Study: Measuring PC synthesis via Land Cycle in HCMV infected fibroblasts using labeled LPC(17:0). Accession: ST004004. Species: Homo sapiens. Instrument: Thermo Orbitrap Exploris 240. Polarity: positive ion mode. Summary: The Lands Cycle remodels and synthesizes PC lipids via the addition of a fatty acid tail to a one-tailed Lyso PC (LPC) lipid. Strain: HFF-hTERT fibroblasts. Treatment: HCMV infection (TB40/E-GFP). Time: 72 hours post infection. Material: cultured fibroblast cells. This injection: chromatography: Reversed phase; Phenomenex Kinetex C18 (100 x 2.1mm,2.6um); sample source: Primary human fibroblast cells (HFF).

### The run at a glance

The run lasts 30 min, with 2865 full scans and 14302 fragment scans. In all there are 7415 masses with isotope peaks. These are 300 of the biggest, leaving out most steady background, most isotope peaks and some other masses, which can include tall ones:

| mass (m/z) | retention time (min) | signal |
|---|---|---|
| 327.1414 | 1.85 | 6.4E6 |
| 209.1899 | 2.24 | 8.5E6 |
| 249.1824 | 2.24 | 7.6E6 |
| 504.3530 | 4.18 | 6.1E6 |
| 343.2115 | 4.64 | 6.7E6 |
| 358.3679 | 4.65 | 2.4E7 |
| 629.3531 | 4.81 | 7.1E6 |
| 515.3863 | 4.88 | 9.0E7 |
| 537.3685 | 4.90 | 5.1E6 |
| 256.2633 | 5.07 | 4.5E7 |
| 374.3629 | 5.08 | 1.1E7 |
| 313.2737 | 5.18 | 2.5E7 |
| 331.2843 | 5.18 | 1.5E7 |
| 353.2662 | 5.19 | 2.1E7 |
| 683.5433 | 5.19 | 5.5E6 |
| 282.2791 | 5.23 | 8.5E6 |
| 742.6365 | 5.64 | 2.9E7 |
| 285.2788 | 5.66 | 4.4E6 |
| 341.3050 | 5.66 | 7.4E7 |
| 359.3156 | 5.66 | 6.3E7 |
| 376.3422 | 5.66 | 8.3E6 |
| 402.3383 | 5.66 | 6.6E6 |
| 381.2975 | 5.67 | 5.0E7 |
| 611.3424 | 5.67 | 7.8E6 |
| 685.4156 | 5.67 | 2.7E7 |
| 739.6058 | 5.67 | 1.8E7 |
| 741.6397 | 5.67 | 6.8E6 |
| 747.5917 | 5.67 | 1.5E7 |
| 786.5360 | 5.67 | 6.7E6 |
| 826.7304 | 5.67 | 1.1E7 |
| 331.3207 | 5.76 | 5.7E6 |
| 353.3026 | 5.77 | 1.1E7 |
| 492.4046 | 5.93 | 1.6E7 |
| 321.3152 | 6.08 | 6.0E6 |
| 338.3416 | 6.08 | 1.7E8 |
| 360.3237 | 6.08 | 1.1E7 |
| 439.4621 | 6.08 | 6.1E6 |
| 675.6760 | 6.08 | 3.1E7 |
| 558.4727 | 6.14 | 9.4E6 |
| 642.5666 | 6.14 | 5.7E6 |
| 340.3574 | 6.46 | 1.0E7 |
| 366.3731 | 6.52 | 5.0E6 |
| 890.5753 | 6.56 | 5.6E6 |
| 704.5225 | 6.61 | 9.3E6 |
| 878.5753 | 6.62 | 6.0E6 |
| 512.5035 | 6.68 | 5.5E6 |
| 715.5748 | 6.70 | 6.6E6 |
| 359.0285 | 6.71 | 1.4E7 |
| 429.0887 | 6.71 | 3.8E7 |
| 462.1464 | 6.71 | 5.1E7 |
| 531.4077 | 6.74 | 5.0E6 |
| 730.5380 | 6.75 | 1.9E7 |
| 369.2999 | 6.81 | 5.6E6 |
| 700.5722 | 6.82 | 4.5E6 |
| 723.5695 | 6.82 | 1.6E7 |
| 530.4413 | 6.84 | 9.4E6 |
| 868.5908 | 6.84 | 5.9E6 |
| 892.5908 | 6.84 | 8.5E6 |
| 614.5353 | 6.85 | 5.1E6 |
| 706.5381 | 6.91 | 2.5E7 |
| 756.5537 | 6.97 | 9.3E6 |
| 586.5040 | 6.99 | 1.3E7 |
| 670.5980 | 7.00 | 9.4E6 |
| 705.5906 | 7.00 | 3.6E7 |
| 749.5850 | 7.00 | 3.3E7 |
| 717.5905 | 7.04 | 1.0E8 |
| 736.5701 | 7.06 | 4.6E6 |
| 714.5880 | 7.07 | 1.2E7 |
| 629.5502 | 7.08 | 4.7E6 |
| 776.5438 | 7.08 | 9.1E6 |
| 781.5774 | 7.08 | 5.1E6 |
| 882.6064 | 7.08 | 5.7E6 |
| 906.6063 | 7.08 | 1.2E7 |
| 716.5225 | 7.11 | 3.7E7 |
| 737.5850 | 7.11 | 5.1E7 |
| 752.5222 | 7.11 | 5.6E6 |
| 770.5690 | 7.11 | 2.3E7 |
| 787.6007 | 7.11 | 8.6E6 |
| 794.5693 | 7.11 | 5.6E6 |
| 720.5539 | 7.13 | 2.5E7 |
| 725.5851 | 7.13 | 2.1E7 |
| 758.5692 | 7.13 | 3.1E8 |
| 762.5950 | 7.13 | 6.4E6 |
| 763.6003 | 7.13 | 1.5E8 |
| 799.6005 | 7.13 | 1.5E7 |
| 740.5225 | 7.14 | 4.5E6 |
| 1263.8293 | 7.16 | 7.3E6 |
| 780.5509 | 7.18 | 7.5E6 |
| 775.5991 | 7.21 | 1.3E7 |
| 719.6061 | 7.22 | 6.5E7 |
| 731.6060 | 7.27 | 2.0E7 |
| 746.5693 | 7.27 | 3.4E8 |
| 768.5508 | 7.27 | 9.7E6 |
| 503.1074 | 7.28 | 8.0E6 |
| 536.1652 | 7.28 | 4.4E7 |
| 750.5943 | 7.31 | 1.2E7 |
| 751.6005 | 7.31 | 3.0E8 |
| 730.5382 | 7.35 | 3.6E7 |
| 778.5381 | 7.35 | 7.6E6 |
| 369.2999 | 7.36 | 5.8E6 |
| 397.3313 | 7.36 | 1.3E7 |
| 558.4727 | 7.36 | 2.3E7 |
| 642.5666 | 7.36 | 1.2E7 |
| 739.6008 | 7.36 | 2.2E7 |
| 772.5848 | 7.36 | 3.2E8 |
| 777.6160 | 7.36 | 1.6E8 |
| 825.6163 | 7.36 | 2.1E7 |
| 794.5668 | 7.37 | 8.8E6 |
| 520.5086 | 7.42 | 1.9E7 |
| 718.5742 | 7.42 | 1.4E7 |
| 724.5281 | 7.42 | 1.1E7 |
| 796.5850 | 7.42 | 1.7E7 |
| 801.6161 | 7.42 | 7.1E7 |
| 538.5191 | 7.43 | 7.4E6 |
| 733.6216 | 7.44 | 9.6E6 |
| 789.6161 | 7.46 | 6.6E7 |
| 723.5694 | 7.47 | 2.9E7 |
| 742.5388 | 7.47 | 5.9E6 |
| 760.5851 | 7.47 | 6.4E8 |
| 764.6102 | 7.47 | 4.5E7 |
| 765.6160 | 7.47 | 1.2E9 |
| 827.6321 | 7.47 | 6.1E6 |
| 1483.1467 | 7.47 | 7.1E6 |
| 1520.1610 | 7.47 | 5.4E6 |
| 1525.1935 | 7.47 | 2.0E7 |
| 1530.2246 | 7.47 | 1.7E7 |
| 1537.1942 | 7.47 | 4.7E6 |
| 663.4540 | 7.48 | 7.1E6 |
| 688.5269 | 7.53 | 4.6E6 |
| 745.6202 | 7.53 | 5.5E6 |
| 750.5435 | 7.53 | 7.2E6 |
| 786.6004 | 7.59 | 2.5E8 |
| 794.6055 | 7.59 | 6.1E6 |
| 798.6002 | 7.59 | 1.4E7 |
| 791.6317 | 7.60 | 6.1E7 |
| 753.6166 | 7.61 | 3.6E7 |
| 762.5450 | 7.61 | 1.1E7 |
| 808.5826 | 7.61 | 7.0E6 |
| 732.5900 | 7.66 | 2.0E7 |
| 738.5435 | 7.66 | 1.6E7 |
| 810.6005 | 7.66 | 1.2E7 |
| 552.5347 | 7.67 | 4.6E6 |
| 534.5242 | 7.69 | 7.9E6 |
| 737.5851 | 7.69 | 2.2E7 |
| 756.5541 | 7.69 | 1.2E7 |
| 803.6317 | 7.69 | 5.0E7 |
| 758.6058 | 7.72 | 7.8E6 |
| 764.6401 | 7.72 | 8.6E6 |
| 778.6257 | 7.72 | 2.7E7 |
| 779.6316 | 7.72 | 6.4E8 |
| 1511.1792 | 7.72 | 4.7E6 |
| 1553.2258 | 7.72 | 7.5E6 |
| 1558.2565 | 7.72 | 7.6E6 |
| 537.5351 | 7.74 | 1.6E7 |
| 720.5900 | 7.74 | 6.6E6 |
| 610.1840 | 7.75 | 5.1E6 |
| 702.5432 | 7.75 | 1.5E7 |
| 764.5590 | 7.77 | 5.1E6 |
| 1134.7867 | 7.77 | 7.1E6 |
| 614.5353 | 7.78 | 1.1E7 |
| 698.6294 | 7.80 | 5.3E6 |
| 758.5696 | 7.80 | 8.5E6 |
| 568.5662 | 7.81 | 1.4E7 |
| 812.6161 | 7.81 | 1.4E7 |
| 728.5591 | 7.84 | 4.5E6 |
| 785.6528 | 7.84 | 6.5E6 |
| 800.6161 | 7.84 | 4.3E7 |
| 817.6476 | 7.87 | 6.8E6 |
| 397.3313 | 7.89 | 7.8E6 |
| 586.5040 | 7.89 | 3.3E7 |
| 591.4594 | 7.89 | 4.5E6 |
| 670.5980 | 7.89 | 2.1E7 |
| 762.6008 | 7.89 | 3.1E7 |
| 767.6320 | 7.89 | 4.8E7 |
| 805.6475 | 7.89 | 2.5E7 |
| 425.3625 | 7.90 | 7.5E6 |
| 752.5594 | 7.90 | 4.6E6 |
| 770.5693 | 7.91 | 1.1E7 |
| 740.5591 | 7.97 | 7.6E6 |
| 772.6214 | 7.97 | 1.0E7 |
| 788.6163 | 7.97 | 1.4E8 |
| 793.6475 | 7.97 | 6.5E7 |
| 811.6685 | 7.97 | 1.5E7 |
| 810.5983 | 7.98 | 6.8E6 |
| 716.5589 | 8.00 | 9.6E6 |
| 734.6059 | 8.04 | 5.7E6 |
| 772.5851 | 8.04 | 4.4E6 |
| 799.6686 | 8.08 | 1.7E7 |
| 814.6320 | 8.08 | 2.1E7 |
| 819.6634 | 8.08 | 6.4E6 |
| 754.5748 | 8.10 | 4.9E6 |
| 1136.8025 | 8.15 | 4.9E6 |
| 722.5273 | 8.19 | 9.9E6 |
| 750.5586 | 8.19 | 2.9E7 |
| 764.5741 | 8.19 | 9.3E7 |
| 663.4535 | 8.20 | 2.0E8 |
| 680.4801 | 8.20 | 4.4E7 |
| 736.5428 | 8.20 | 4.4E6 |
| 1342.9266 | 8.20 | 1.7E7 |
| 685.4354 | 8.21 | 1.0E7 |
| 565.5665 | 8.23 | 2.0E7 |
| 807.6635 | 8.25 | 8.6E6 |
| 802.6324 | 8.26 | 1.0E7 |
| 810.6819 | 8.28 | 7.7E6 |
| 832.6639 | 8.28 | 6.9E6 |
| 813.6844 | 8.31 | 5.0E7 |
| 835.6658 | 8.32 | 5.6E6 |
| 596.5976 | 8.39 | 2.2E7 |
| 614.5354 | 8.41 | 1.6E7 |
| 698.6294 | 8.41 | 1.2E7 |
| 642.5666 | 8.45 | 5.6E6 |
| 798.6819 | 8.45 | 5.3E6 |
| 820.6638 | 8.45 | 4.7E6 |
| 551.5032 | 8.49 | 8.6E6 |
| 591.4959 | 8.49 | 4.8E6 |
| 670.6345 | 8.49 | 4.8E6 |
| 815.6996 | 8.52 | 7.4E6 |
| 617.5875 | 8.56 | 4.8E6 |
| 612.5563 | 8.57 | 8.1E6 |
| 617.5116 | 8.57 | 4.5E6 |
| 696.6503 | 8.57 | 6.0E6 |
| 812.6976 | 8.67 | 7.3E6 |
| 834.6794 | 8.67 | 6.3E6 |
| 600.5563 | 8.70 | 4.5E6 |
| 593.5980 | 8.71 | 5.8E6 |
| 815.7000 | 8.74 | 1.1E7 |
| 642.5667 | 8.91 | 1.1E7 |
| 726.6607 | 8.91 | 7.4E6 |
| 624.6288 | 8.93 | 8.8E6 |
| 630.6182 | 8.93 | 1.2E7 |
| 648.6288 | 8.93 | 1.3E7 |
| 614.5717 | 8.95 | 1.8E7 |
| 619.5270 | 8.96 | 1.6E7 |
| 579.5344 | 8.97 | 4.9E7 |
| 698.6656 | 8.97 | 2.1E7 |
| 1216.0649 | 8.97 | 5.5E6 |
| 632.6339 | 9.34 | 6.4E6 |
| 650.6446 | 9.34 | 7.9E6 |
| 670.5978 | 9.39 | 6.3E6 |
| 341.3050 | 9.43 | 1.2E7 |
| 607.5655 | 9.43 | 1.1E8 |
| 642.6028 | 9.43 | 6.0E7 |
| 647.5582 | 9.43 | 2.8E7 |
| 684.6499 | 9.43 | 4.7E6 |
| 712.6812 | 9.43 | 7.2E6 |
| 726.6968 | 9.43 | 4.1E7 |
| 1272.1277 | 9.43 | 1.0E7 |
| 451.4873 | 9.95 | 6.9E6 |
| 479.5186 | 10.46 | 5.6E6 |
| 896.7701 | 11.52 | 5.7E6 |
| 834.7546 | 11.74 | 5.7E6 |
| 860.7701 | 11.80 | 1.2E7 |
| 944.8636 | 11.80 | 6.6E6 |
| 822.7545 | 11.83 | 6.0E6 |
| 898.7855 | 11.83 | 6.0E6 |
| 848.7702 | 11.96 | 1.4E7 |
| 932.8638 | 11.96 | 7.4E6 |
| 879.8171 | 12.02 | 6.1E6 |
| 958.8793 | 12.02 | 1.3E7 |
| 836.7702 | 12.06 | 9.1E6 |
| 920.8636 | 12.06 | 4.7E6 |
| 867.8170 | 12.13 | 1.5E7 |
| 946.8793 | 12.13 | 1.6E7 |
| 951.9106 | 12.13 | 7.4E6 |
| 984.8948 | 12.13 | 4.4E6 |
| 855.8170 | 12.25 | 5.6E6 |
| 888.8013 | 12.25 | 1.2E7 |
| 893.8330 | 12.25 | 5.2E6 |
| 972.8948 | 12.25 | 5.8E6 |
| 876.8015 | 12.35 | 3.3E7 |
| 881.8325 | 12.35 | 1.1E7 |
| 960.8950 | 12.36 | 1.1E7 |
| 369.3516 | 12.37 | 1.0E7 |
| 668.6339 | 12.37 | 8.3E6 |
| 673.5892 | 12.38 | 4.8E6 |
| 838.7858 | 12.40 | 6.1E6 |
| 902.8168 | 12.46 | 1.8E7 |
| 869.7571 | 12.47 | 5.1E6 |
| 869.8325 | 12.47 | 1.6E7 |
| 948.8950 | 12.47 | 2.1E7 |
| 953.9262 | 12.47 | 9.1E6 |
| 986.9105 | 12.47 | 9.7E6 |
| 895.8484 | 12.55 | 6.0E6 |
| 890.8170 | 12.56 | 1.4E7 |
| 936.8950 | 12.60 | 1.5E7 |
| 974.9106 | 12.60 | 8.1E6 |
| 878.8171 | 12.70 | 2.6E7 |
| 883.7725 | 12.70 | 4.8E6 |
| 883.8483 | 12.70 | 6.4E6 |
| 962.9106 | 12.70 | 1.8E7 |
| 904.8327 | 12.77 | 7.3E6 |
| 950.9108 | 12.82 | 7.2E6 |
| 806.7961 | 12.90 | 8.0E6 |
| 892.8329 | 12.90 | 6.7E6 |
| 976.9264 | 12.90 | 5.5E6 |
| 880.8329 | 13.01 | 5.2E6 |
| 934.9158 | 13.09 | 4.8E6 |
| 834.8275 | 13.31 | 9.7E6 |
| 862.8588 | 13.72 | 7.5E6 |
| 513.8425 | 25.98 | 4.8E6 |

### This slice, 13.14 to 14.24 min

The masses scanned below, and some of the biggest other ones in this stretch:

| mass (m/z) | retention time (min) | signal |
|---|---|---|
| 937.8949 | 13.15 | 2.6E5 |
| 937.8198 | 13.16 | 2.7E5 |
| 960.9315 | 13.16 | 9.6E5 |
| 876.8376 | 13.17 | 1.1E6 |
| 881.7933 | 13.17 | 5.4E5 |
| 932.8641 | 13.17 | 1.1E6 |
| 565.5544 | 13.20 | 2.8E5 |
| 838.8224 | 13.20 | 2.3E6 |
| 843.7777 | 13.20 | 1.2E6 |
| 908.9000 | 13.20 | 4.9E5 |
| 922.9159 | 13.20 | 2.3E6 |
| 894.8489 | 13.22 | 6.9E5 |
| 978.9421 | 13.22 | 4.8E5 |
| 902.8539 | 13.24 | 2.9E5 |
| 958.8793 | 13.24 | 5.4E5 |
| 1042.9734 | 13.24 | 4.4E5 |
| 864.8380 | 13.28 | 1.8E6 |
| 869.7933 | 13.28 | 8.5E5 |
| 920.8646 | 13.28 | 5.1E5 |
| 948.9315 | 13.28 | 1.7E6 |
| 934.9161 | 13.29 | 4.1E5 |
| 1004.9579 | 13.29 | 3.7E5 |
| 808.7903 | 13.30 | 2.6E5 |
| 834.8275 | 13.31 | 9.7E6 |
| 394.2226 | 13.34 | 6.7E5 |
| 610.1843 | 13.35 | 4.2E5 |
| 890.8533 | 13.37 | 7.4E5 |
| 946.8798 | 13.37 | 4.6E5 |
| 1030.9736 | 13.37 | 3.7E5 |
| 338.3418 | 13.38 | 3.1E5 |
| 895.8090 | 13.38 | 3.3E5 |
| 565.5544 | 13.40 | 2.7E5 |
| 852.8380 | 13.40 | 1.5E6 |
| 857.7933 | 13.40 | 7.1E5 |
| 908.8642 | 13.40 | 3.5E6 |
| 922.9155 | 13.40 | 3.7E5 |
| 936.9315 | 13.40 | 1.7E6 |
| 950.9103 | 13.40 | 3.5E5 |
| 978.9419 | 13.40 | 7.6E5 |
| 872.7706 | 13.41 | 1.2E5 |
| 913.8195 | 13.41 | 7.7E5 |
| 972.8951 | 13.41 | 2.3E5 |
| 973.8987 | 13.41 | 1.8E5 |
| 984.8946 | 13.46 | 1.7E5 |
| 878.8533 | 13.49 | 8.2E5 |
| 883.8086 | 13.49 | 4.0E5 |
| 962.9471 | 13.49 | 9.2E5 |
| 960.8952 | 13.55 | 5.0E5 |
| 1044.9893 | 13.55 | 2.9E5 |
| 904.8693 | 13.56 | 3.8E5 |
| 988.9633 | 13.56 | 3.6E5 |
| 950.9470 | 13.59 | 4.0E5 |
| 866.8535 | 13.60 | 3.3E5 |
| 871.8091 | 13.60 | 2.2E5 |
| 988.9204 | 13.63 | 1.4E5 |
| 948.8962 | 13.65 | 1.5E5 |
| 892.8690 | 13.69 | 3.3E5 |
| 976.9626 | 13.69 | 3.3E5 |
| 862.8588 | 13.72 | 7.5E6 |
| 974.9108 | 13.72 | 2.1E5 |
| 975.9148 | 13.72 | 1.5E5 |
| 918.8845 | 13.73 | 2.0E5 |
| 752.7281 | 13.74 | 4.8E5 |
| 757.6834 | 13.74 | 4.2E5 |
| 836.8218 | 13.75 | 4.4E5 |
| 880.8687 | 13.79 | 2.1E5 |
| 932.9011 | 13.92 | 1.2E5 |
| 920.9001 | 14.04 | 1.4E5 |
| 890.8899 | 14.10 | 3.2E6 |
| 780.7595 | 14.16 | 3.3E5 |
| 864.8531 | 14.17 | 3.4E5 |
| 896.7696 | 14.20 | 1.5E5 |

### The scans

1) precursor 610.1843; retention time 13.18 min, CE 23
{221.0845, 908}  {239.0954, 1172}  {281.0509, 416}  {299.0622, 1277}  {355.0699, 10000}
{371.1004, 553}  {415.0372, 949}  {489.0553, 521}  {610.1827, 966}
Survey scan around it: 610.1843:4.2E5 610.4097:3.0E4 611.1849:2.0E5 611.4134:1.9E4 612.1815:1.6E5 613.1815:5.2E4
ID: Reads as siloxane background ion.

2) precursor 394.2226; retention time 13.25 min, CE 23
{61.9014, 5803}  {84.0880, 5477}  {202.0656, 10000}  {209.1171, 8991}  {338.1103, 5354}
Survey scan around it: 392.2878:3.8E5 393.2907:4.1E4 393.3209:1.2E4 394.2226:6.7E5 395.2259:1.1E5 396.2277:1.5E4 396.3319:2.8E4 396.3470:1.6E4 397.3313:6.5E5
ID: Tentative composition C21H32NO6+. Another ion of the same compound would help confirm this.
Peaks:
- 202.0656: C15H8N+
- 209.1171: C12H17O3+

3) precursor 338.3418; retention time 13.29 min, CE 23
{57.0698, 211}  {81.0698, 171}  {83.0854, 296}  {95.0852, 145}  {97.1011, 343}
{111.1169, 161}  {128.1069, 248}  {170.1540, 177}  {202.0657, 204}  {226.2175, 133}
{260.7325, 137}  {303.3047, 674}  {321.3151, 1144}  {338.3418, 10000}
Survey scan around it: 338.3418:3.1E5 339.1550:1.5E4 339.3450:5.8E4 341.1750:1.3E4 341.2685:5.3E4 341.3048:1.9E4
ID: A weak lead: FA 22:1 amide, C22H43NO, [M+H]+.
Peaks:
- 57.0698: C4H9+
- 81.0698: C6H9+
- 83.0854: C6H11+
- 95.0852: C7H11+
- 97.1011: C7H13+
- 111.1169: C8H15+
- 128.1069: C7H14NO+
- 170.1540: C10H20NO+
- 303.3047: C22H39+
- 321.3151: C22H41O+
- 338.3418: C22H44NO+ (precursor)

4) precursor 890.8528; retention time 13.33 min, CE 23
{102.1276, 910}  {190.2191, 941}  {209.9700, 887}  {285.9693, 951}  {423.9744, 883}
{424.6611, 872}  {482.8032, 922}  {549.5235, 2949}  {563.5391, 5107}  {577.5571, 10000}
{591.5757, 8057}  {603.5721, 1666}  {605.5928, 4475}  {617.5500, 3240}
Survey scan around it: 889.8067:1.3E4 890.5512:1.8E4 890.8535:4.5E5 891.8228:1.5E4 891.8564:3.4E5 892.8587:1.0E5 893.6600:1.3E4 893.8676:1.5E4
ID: The ion is C57H112NO5+. A better scan would help confirm this.

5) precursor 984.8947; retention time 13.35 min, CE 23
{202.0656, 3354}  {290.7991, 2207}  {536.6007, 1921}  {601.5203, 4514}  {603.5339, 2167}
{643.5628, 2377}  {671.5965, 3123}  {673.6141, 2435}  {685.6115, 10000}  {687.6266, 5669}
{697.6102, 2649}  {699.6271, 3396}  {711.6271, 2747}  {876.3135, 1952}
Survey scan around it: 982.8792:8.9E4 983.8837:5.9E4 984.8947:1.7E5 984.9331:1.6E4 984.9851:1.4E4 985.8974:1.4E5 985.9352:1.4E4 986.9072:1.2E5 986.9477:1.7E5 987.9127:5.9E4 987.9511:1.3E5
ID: The ion is C63H118NO6+. Class: Glycerolipids.
Peaks:
- 202.0656: C15H8N+
- 601.5203: C39H69O4+
- 603.5339: C39H71O4+
- 671.5965: C44H79O4+
- 673.6141: C44H81O4+
- 685.6115: C45H81O4+
- 687.6266: C45H83O4+
- 699.6271: C46H83O4+
- 711.6271: C47H83O4+

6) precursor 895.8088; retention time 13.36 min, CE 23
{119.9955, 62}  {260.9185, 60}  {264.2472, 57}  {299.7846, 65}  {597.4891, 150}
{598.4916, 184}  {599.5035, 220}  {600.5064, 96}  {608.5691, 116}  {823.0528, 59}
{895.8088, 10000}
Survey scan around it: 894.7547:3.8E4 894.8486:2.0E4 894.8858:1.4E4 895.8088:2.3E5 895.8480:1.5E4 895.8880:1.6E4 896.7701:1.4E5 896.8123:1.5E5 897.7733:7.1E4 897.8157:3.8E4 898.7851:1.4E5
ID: The ion is C57H108NaO5+. Another ion of the same compound would help confirm this.

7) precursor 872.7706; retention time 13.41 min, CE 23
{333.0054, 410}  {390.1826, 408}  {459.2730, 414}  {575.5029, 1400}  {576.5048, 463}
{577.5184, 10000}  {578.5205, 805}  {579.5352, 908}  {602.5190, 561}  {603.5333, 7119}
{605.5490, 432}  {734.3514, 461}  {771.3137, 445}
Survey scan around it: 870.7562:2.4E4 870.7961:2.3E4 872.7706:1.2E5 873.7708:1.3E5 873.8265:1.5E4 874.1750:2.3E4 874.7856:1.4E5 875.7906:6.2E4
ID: Tentative composition C55H102NO6+.
Peaks:
- 575.5029: C37H67O4+
- 577.5184: C37H69O4+
- 579.5352: C37H71O4+
- 603.5333: C39H71O4+
- 605.5490: C39H73O4+

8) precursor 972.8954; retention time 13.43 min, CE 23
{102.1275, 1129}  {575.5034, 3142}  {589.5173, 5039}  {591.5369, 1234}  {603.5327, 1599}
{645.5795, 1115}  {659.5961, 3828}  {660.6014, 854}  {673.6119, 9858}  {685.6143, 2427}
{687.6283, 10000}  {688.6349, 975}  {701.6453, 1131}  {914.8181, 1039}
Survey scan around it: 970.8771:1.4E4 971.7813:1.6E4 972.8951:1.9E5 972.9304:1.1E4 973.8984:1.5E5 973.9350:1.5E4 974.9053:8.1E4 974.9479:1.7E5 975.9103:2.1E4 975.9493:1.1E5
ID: The ion is C62H118NO6+. Class: Glycerolipids.
Peaks:
- 575.5034: C37H67O4+
- 589.5173: C38H69O4+
- 603.5327: C39H71O4+
- 659.5961: C43H79O4+
- 673.6119: C44H81O4+
- 685.6143: C45H81O4+
- 687.6283: C45H83O4+
- 701.6453: C46H85O4+
- 914.8181: C58H108NO6+

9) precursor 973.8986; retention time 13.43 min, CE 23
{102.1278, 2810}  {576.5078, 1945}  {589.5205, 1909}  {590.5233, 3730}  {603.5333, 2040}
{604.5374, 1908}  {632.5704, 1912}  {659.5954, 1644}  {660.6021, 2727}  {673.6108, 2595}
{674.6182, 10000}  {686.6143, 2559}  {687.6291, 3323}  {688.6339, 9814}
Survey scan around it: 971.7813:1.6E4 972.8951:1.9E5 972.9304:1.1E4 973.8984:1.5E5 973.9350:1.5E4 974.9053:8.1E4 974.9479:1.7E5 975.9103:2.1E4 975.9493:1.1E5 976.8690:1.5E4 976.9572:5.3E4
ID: The ion is C62H118NO6+. The selected precursor is its M+1 isotope peak.

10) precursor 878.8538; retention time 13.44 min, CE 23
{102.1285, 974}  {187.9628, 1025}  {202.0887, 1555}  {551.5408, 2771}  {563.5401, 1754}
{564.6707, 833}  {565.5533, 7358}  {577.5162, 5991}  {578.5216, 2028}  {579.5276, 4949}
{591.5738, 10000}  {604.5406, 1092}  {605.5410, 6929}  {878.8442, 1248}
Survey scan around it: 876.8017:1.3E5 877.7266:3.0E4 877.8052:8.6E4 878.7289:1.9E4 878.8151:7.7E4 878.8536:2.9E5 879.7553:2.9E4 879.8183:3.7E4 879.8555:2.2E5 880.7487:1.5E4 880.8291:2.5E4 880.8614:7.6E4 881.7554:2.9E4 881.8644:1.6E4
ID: The ion is C56H112NO5+.

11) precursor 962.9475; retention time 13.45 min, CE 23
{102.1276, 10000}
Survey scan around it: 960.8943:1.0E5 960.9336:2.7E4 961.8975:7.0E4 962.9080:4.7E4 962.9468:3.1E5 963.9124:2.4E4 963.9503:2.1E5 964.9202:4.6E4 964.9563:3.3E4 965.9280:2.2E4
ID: Tentative composition C62H124NO5+.

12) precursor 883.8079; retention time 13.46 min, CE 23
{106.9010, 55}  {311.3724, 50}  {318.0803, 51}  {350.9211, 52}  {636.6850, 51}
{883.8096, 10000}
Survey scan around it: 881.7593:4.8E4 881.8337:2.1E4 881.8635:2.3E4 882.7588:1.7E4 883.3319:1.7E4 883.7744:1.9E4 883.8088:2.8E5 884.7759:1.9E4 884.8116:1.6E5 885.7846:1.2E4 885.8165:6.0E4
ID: The ion is C56H108NaO5+. Another ion of the same compound would help confirm this.

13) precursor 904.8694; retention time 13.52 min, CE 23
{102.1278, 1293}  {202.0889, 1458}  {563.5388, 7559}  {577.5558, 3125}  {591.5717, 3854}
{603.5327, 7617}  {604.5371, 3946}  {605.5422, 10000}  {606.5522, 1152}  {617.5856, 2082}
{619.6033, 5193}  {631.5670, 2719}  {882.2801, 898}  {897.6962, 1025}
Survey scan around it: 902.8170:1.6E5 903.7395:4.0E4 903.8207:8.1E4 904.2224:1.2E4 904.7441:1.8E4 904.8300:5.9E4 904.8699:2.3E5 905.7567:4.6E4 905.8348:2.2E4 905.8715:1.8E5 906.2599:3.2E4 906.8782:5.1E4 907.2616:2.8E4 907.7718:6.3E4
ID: Tentative composition C58H114NO5+.

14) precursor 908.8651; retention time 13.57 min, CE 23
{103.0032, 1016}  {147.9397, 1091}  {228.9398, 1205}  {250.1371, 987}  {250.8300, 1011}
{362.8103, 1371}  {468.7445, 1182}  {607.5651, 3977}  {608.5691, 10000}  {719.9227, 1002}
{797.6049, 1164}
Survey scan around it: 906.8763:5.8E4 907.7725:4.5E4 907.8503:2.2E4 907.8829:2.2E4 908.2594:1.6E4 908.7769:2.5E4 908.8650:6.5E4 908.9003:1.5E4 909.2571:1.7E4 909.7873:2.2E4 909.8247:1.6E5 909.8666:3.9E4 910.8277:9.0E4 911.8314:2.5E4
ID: Tentative composition C57H114NO6+. The spectrum may be mixed.

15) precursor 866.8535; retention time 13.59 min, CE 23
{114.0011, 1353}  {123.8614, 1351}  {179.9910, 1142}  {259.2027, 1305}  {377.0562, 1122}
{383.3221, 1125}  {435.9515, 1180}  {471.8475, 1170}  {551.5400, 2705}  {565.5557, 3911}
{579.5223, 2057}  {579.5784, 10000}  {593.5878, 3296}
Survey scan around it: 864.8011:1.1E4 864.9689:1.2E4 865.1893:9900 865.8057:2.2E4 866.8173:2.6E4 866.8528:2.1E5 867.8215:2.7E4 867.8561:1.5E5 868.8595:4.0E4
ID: Tentative composition C55H112NO5+.

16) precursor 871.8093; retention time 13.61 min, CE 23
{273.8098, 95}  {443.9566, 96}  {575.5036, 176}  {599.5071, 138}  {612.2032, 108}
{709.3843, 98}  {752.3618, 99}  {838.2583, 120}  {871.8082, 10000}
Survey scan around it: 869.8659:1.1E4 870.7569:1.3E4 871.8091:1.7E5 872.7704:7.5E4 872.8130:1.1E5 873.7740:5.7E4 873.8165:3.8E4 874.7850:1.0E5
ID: Tentative composition C55H108NaO5+. Another ion of the same compound would help confirm this.

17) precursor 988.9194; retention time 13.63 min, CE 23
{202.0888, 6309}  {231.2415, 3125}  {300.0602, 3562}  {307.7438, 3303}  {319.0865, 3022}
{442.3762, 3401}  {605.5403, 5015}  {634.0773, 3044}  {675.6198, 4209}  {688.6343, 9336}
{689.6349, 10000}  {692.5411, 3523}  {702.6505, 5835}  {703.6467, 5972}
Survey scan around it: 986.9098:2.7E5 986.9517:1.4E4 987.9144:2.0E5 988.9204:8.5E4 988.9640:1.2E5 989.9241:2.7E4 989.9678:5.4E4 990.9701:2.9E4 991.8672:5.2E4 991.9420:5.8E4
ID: Tentative composition C63H120NO6+. The selected precursor is its M+2 isotope peak. The spectrum may be mixed.

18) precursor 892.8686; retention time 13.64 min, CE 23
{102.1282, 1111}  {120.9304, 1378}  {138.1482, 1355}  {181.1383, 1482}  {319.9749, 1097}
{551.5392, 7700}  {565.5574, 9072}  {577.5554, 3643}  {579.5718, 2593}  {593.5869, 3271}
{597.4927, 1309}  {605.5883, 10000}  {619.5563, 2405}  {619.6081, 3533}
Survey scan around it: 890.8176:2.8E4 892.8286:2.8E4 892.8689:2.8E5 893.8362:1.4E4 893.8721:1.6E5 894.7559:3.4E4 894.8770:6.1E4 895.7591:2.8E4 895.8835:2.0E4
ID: Tentative composition C57H114NO5+.
Peaks:
- 551.5392: C36H71O3+
- 577.5554: C38H73O3+
- 579.5718: C38H75O3+
- 593.5869: C39H77O3+
- 605.5883: C40H77O3+

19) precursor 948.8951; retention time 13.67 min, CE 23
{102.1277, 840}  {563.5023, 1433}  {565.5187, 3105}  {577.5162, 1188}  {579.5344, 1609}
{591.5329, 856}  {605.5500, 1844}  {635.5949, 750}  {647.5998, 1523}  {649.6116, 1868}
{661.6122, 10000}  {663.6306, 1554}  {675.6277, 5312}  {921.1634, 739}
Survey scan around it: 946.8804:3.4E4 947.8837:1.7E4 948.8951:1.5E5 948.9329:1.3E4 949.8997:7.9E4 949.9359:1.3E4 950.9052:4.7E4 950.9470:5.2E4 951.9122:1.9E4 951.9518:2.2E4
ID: [M+NH4]+ of TG 57:1, C60H114O6 (rule-based lipid annotation). Sum composition; the individual chains are not resolved.
Peaks:
- 102.1277: C6H16N+
- 563.5023: C36H67O4+
- 565.5187: C36H69O4+
- 579.5344: C37H71O4+
- 591.5329: C38H71O4+
- 605.5500: C39H73O4+
- 649.6116: C42H81O4+
- 661.6122: C43H81O4+
- 675.6277: C44H83O4+

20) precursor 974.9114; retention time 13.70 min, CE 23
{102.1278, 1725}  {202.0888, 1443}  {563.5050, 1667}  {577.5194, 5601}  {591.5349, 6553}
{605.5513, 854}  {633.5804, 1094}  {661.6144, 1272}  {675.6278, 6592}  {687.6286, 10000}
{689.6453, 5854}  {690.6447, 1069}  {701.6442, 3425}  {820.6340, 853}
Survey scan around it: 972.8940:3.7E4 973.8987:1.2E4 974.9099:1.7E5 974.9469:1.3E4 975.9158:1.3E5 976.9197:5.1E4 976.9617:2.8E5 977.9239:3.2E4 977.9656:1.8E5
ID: The ion is C62H120NO6+. Class: Glycerolipids.
Peaks:
- 577.5194: C37H69O4+
- 591.5349: C38H71O4+
- 605.5513: C39H73O4+
- 633.5804: C41H77O4+
- 661.6144: C43H81O4+
- 675.6278: C44H83O4+
- 687.6286: C45H83O4+
- 689.6453: C45H85O4+
- 701.6442: C46H85O4+

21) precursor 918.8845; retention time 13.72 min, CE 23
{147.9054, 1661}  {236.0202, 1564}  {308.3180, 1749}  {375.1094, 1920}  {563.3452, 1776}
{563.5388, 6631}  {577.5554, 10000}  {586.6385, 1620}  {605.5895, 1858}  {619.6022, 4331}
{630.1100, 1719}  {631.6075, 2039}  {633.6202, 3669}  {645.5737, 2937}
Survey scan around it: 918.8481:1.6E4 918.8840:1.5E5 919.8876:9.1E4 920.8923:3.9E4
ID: Tentative composition C59H116NO5+.

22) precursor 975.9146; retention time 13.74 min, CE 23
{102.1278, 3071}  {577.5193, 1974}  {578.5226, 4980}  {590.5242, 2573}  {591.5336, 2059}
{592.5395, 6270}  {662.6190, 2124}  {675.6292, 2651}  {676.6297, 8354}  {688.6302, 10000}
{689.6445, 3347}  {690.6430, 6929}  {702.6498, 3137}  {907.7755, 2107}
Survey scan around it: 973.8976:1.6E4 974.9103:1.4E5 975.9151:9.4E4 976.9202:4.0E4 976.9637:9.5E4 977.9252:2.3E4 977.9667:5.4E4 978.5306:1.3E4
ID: The ion is C62H120NO6+. The selected precursor is its M+1 isotope peak.

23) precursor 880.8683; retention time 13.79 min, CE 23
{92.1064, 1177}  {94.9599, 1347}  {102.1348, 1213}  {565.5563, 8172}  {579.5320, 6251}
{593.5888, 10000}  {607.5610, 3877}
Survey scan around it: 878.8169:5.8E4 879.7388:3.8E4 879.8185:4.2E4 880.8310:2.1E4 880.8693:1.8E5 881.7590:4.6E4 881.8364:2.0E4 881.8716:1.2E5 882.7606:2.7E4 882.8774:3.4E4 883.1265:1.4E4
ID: The ion is C56H114NO5+.

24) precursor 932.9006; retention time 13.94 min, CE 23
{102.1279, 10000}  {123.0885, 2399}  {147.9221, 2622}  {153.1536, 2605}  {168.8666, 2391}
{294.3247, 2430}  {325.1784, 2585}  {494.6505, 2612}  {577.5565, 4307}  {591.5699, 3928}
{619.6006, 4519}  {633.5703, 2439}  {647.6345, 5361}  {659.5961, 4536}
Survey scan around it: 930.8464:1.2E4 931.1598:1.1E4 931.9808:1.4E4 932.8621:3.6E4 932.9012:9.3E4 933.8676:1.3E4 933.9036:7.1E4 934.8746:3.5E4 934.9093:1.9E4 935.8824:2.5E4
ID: Tentative composition C60H118NO5+.

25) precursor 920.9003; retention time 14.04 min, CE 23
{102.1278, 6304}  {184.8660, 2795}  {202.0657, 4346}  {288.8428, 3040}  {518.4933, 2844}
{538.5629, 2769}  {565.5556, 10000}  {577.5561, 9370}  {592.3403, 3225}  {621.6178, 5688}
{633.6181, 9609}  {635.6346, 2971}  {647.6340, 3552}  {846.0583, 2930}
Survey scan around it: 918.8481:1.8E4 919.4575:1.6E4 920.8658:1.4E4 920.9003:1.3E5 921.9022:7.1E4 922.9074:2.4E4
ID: Tentative composition C59H118NO5+. Class: Glycerolipids.
Peaks:
- 565.5556: C37H73O3+
- 577.5561: C38H73O3+
- 621.6178: C41H81O3+
- 633.6181: C42H81O3+
- 635.6346: C42H83O3+
- 647.6340: C43H83O3+

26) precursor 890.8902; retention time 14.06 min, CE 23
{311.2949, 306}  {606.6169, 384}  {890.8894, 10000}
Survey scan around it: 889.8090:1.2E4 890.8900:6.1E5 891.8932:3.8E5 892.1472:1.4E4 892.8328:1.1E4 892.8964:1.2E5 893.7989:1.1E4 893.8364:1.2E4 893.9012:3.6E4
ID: Tentative composition C58H116NO4+. A better scan would help confirm this.
Peaks:
- 311.2949: C20H39O2+
- 606.6169: C40H80NO2+
- 890.8894: C58H116NO4+ (precursor)
Chance of each structure for C58H115NO4 [M+H]+:
- CCCCCCCCCCCCCCCCCCN(CCOC(=O)CCCCCCCCCCCCCCCCC)CCOC(=O)CCCCCCCCCCCCCCCCC, p=11%
- other, p=89%

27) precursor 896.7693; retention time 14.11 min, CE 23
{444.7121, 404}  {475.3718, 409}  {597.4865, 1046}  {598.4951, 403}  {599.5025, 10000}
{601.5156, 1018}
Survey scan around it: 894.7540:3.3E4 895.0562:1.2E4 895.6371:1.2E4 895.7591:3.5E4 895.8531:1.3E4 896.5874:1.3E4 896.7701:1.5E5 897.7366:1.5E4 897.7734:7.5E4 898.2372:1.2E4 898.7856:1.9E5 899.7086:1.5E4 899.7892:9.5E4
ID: The ion is C55H103NNaO6+. Another ion of the same compound would help confirm this.
Peaks:
- 597.4865: C37H66NaO4+
- 601.5156: C37H70NaO4+

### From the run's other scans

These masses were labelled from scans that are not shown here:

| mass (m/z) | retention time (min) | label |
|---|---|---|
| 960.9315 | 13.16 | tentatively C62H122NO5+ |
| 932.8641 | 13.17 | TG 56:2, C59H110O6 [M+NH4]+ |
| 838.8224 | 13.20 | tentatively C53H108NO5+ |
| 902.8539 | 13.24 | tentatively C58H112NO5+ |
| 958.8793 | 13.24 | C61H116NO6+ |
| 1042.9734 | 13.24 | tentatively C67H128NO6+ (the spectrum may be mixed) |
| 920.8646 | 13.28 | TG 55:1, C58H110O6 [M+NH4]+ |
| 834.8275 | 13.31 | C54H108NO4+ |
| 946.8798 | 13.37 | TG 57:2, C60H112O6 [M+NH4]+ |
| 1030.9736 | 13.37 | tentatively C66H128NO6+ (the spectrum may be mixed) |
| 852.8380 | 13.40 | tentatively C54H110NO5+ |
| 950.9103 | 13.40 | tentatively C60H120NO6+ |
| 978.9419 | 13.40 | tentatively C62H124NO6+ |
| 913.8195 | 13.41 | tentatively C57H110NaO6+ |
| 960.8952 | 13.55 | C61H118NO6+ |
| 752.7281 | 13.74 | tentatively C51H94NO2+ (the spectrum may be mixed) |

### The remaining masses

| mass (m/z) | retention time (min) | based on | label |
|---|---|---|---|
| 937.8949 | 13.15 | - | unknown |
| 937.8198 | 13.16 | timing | probably [M+Na]+ of the molecule that gives 932.8641 (TG 56:2) |
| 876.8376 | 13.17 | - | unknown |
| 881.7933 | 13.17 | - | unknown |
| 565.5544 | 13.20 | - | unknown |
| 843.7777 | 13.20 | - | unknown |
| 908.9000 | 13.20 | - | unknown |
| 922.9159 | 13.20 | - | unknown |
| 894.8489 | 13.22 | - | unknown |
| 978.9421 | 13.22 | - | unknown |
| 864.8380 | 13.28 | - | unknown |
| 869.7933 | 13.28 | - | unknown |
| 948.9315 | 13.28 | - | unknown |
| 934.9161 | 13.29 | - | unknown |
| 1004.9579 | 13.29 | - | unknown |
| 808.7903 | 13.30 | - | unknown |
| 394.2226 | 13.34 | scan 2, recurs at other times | tentatively C21H32NO6+ (perhaps background, or a peak's tail) |
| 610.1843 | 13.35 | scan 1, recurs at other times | probably a siloxane background ion (perhaps background, or a peak's tail) |
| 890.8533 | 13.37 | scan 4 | probably C57H112NO5+ |
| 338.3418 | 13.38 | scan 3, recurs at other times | tentatively FA 22:1 amide, C22H43NO [M+H]+, usually a lab contaminant (perhaps background, or a peak's tail) |
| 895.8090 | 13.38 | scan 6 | probably C57H108NaO5+ |
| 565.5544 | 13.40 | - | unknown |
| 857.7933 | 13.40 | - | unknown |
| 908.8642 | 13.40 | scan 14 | tentatively C57H114NO6+ (the spectrum may be mixed) |
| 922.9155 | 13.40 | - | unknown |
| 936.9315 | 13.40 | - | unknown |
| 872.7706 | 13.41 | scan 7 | tentatively C55H102NO6+ |
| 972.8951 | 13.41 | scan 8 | C62H118NO6+ |
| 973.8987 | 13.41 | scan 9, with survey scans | probably an isotope peak of 972.8951 |
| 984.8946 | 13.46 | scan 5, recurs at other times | C63H118NO6+ (perhaps background, or a peak's tail) |
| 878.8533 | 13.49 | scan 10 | probably C56H112NO5+ |
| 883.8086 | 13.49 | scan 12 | probably C56H108NaO5+ |
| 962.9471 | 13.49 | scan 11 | tentatively C62H124NO5+ |
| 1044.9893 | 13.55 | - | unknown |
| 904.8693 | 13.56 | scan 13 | tentatively C58H114NO5+ |
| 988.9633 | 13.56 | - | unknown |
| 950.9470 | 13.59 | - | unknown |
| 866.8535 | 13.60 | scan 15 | tentatively C55H112NO5+ |
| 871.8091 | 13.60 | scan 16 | tentatively C55H108NaO5+ |
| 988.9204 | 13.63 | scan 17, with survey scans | probably an isotope peak of 987.9141 |
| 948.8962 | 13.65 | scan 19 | TG 57:1, C60H114O6 [M+NH4]+ |
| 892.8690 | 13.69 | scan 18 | tentatively C57H114NO5+ |
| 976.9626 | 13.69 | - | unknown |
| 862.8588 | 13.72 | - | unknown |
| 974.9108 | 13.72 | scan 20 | C62H120NO6+ |
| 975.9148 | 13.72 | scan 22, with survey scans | probably an isotope peak of 974.9108 |
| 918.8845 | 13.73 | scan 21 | tentatively C59H116NO5+ |
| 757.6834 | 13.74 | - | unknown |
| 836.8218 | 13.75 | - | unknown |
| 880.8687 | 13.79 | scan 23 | probably C56H114NO5+ |
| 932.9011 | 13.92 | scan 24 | tentatively C60H118NO5+ |
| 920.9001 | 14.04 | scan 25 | tentatively C59H118NO5+ |
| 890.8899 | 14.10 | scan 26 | tentatively C58H116NO4+ |
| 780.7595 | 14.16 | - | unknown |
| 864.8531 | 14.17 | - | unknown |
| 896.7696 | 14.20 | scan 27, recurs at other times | probably C55H103NNaO6+ (perhaps background, or a peak's tail) |

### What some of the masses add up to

- At 13.17 min, 2 masses probably come from one molecule, TG 56:2 (C59H110O6): 932.8641 [M+NH4]+ and 937.8198 [M+Na]+.